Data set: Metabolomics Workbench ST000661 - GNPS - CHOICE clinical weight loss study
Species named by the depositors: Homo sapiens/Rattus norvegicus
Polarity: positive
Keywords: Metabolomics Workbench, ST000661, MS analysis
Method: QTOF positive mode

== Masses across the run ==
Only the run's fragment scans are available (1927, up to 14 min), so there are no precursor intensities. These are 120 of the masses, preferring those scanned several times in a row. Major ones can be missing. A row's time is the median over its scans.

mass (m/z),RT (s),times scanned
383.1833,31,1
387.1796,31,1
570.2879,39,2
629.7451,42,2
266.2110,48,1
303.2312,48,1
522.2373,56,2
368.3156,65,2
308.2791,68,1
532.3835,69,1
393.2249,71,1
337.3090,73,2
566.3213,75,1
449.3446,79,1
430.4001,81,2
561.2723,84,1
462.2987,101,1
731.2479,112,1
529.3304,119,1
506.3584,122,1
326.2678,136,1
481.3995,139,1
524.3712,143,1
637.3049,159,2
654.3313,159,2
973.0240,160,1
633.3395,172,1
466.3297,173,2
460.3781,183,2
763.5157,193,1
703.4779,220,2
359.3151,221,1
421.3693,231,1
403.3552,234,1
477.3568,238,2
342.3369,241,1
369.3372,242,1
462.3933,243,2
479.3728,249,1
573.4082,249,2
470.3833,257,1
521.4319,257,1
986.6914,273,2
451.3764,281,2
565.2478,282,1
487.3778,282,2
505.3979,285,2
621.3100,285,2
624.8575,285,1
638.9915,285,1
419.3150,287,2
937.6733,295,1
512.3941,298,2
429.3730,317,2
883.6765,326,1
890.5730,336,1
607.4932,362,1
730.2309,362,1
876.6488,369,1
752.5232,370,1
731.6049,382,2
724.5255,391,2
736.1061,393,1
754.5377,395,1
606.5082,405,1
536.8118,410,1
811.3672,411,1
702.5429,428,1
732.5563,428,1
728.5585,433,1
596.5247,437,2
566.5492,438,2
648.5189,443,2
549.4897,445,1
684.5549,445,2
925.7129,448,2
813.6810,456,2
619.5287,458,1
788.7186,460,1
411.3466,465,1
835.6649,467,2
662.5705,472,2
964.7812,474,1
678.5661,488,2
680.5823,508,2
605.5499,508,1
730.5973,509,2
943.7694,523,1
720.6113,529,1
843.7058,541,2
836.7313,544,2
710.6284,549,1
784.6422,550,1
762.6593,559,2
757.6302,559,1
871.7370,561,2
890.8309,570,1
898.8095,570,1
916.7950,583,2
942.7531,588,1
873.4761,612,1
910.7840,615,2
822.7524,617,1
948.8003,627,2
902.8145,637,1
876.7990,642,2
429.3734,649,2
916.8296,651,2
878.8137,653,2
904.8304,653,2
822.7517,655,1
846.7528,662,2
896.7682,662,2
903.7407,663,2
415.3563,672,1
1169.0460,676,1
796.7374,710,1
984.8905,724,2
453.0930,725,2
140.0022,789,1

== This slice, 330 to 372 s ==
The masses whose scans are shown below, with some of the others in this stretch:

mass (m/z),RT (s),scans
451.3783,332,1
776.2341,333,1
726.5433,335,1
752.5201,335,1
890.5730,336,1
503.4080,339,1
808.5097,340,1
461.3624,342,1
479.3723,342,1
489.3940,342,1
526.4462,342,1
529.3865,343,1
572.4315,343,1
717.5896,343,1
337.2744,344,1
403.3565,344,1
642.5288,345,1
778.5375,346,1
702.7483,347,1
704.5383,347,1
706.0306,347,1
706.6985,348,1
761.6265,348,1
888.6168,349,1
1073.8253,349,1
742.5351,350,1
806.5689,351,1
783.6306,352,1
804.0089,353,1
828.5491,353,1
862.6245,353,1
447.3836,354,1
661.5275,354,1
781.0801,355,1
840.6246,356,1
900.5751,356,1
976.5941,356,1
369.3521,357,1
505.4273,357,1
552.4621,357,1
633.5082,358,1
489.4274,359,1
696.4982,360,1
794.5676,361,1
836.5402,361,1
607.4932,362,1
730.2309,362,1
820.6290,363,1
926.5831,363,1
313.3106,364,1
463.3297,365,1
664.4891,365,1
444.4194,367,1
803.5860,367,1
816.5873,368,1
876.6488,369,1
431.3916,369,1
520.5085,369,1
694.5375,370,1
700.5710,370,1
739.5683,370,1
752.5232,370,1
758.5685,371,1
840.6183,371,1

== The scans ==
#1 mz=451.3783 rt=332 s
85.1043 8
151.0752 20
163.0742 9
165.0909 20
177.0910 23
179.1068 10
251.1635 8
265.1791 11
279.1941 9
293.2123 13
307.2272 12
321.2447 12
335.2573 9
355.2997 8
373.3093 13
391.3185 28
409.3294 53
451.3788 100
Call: Best ion formula, uncertain: C28H51O4+. This scan alone may not settle the call.

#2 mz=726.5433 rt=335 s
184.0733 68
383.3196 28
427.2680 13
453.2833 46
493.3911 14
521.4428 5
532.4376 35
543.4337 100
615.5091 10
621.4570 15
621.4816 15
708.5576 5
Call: Best ion formula, uncertain: C41H77NO7P+.

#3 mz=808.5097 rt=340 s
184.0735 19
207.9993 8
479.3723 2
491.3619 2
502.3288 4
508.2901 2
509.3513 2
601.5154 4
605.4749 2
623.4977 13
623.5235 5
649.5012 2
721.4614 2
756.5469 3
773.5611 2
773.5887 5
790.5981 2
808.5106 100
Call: Assigned product ions: 649.5012 C39H69O7+, 623.5235 C38H71O6+, 502.3288 C26H49NO6P+, 184.0735 C5H15NO4P+. Ion C44H75NO10P+, likely [M+H]+ of C44H74NO10P; structure open. Likely class: Glycerophospholipids.

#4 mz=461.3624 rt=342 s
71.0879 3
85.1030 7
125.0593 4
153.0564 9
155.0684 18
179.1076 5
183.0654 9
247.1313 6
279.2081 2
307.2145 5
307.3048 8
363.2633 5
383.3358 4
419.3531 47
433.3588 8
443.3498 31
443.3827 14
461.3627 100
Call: Precursor loses C2H2O to 419.3531. Ion formula C29H49O4+; adduct and structure open. This scan alone may not settle the call.

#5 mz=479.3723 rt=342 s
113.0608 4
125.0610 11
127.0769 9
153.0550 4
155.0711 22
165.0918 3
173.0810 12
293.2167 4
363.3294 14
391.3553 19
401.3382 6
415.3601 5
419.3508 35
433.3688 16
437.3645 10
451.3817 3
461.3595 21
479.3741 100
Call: Precursor loses C2H2O to 437.3645, CH2O2 to 433.3688, C2H4O2 to 419.3508. Best ion formula, uncertain: C29H51O5+. Another ion of the same compound would help confirm this.

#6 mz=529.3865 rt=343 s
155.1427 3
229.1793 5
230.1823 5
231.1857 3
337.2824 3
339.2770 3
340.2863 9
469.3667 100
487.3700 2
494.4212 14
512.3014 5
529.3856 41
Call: Precursor loses C2H4O2 to 469.3667. Best ion formula, uncertain: C31H54NaO5+. This scan alone may not settle the call.

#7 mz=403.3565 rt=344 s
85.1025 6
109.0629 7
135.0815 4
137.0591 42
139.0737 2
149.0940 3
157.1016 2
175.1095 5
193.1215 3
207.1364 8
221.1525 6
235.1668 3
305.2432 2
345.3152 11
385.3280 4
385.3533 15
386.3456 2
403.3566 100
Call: Tentatively delta-Tocopherol, Cc1cc(O)cc2c1OC(C)(CCCC(C)CCCC(C)CCCC(C)C)CC2 or a related isomer (C27H46O2, [M+H]+). This scan alone may not settle the call.
Possible structures for C27H46O2 [M+H]+ (probability): delta-Tocopherol, Cc1cc(O)cc2c1OC(C)(CCCC(C)CCCC(C)CCCC(C)C)CC2: 0.38 | CC1=CC(=O)C=C(CCC(C)CCCC(C)CCCC(C)CCCC(C)C)C1=O (in silico): 0.05 | CC(=CCc1cc(O)c(C)cc1O)CCCC(C)CCCC(C)CCCC(C)C: 0.03 | Cc1c(O)ccc2c1CCC(C)(CCCC(C)CCCC(C)CCCC(C)C)O2: 0.03 | Cc1cc(O)cc2c1OC(C)C(CCCC(C)CCCC(C)CCCC(C)C)C2: 0.03 | other: 0.48

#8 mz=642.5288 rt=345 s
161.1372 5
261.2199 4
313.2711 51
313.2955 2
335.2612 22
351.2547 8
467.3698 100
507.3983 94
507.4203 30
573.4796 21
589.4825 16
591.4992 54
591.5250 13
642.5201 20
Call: Best ion formula, uncertain: C37H72NO7+. Another ion of the same compound would help confirm this.

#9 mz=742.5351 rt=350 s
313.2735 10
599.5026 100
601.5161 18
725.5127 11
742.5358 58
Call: Precursor loses NH3 to 725.5127, C2H8NO4P to 601.5161. Tentatively CCCCCC=CCC=CCC=CCC=CCCCC(=O)OC(COC(=O)CCCCCCCCCCCCCCC)COP(=O)(O)OCC or a related isomer (C41H73O8P, [M+NH4]+). Likely class: Glycerophospholipids.

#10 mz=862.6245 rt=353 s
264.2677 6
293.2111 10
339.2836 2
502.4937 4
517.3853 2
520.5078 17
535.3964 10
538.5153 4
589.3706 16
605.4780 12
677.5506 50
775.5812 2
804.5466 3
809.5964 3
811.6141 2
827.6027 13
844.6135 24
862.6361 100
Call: Precursor loses H2O to 844.6135. Ion formula C46H88NO13+; adduct and structure open. This scan alone may not settle the call.

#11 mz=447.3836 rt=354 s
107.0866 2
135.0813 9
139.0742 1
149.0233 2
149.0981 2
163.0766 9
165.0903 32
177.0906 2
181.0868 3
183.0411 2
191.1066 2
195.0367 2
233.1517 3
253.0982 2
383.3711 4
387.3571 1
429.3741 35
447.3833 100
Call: Precursor loses H2O to 429.3741. Best ion formula, uncertain: C29H51O3+. Another ion of the same compound would help confirm this.

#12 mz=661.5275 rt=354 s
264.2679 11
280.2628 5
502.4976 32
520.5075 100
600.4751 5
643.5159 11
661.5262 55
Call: Assigned product ions: 643.5159 C36H72N2O5P+, 600.4751 C34H67NO5P+, 520.5075 C34H66NO2+, 502.4976 C34H64NO+, 280.2628 C18H34NO+, 264.2679 C18H34N+. Probably PE-Cer 34:1;O2, C36H73N2O6P, as [M+H]+.

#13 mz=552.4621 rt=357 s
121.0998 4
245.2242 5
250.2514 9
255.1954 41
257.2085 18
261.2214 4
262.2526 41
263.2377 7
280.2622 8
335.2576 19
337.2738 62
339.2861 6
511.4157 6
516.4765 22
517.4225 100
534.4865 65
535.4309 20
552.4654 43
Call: Ion formula C33H62NO5+; adduct and structure open. This scan alone may not settle the call.

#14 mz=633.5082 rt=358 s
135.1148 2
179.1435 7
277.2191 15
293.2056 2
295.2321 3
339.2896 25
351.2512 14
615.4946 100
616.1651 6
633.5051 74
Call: Formula candidates: C37H70NaO6+ 0.08. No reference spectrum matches.

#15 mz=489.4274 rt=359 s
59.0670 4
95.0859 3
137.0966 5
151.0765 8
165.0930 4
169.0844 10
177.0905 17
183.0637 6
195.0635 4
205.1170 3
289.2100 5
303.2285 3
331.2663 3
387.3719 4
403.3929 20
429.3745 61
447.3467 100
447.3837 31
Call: Precursor loses C3H6 to 447.3837. Low-mass fragments fit 151.0765 C9H11O2+. Formula: undetermined. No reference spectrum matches.

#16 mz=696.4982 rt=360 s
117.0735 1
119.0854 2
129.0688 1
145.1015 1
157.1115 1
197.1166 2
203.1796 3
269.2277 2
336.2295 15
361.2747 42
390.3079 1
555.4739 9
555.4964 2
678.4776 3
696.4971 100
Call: Assigned ions: 361.2747 C23H37O3+, 336.2295 C16H35NO4P+. Tentatively the lipid PE O-34:5 (C39H70NO7P, [M+H]+).

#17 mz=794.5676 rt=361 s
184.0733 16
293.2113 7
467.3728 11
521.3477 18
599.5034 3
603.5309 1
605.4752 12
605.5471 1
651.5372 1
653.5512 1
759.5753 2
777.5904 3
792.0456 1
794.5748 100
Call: Fragments: 651.5372 C43H71O4+, 599.5034 C39H67O4+, 467.3728 C28H51O5+, 293.2113 C18H29O3+, 184.0733 C5H15NO4P+. Ion formula C45H81NO8P+; adduct and structure open. Likely class: Glycerophospholipids.

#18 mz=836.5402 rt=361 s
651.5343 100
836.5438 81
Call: PS 40:6, C46H78NO10P, [M+H]+; phosphatidylserine by its class-specific fragments. Sum composition; the individual chains are not resolved.

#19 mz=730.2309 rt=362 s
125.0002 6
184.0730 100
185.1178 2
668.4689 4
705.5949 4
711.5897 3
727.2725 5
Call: Formula candidates: C28H45NO19P+ 0.23. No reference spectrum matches.

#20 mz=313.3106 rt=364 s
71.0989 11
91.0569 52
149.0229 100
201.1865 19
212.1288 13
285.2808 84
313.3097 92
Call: Precursor loses C2H4 to 285.2808. Best ion formula, uncertain: C20H41O2+.

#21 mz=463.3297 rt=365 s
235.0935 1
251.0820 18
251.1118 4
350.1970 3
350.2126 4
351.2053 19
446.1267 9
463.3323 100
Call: Fragment formulas: 350.2126 C23H28NO2+, 251.0820 C15H11N2O2+. Best ion formula, uncertain: C30H43N2O2+.

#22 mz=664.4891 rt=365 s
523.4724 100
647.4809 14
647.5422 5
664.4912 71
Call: phosphatidylethanolamine; PE 30:0; C35H70NO8P; [M+H]+.

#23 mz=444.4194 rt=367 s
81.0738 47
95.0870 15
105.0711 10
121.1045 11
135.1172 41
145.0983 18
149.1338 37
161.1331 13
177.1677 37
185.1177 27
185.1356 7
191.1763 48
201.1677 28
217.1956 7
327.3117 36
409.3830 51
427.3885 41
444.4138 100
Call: Precursor loses H2O + NH3 to 409.3830. Low-mass fragments fit 161.1331 C12H17+, 135.1172 C10H15+. Formula: undetermined. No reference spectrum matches.

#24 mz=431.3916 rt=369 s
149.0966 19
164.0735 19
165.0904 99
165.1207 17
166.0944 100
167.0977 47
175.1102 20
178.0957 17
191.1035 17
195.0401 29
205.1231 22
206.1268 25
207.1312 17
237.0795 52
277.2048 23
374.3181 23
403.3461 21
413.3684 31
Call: Low-mass fragments fit 149.0966 C10H13O+. Formula: undetermined. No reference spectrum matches.

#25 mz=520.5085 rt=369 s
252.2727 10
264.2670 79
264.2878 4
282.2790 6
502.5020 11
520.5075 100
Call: Ion formula C34H66NO2+; adduct and structure open. Another ion of the same compound would help confirm this.

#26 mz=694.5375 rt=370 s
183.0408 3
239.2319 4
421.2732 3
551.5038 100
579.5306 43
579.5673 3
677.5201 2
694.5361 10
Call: [M+NH4]+ of C37H73O8P; probably 1,2-dipalmitoyl-glycero-3-phosphoethanol, CCCCCCCCCCCCCCCC(=O)OCC(COP(=O)(O)OCC)OC(=O)CCCCCCCCCCCCCCC or a near isomer. Likely class: Glycerophospholipids.
Possible structures for C37H73O8P [M+NH4]+ (probability): 1,2-dipalmitoyl-glycero-3-phosphoethanol, CCCCCCCCCCCCCCCC(=O)OCC(COP(=O)(O)OCC)OC(=O)CCCCCCCCCCCCCCC: 0.16 | other: 0.84

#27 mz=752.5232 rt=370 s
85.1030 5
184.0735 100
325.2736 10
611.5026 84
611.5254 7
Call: Peaks explained: 325.2736 C20H37O3+, 184.0735 C5H15NO4P+. Ion formula C42H75NO8P+; adduct and structure open. Likely class: Glycerophospholipids.

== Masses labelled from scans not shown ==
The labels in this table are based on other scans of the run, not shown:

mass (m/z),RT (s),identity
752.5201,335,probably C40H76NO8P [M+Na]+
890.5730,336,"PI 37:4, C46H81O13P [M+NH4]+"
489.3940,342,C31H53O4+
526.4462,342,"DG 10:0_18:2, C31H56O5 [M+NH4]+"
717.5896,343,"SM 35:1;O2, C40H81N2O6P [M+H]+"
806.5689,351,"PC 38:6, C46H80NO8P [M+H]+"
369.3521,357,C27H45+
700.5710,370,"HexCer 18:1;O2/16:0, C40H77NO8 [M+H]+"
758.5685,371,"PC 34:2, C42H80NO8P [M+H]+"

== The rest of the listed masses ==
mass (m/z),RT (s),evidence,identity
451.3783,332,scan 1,tentatively C28H51O4+
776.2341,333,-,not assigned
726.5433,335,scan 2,tentatively C41H77NO7P+
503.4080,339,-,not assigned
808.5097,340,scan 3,probably C44H74NO10P [M+H]+
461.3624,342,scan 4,probably C29H49O4+
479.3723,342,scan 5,tentatively C29H51O5+
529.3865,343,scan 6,tentatively C31H54NaO5+
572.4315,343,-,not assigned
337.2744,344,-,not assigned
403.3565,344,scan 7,"tentatively delta-Tocopherol or an isomer, C27H46O2 [M+H]+"
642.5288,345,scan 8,tentatively C37H72NO7+
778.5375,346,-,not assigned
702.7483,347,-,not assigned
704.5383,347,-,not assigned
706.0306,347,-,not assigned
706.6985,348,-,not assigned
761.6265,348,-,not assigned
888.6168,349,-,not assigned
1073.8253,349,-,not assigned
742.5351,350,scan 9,"tentatively CCCCCC=CCC=CCC=CCC=CCCCC(=O)OC(COC(=O)CCCCCCCCCCCCCCC)COP(=O)(O)OCC or an isomer, C41H73O8P [M+NH4]+"
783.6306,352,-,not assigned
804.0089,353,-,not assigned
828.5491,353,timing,probably [M+Na]+ of the molecule that gives 806.5689 (PC 38:6)
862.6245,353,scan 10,probably C46H88NO13+
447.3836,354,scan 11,tentatively C29H51O3+
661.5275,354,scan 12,"likely PE-Cer 34:1;O2, C36H73N2O6P [M+H]+"
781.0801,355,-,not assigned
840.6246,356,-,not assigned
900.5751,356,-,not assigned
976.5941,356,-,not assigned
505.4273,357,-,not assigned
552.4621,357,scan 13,probably C33H62NO5+
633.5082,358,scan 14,not assigned
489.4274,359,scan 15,not assigned
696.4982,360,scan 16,"tentatively PE O-34:5, C39H70NO7P [M+H]+"
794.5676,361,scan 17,C45H81NO8P+
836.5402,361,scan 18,"PS 40:6, C46H78NO10P [M+H]+"
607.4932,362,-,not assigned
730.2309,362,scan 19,not assigned
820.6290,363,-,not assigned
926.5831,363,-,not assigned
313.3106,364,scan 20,tentatively C20H41O2+
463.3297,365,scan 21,tentatively C30H43N2O2+
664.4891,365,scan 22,"PE 30:0, C35H70NO8P [M+H]+"
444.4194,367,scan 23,not assigned
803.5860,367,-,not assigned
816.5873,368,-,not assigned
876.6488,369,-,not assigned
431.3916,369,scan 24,not assigned
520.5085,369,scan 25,probably C34H66NO2+
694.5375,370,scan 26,"likely 1,2-dipalmitoyl-glycero-3-phosphoethanol or an isomer, C37H73O8P [M+NH4]+"
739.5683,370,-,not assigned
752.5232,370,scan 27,C42H75NO8P+
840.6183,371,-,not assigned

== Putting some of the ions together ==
- At 351 s, 2 masses probably come from one molecule, PC 38:6 (C46H80NO8P): 806.5689 [M+H]+ and 828.5491 [M+Na]+.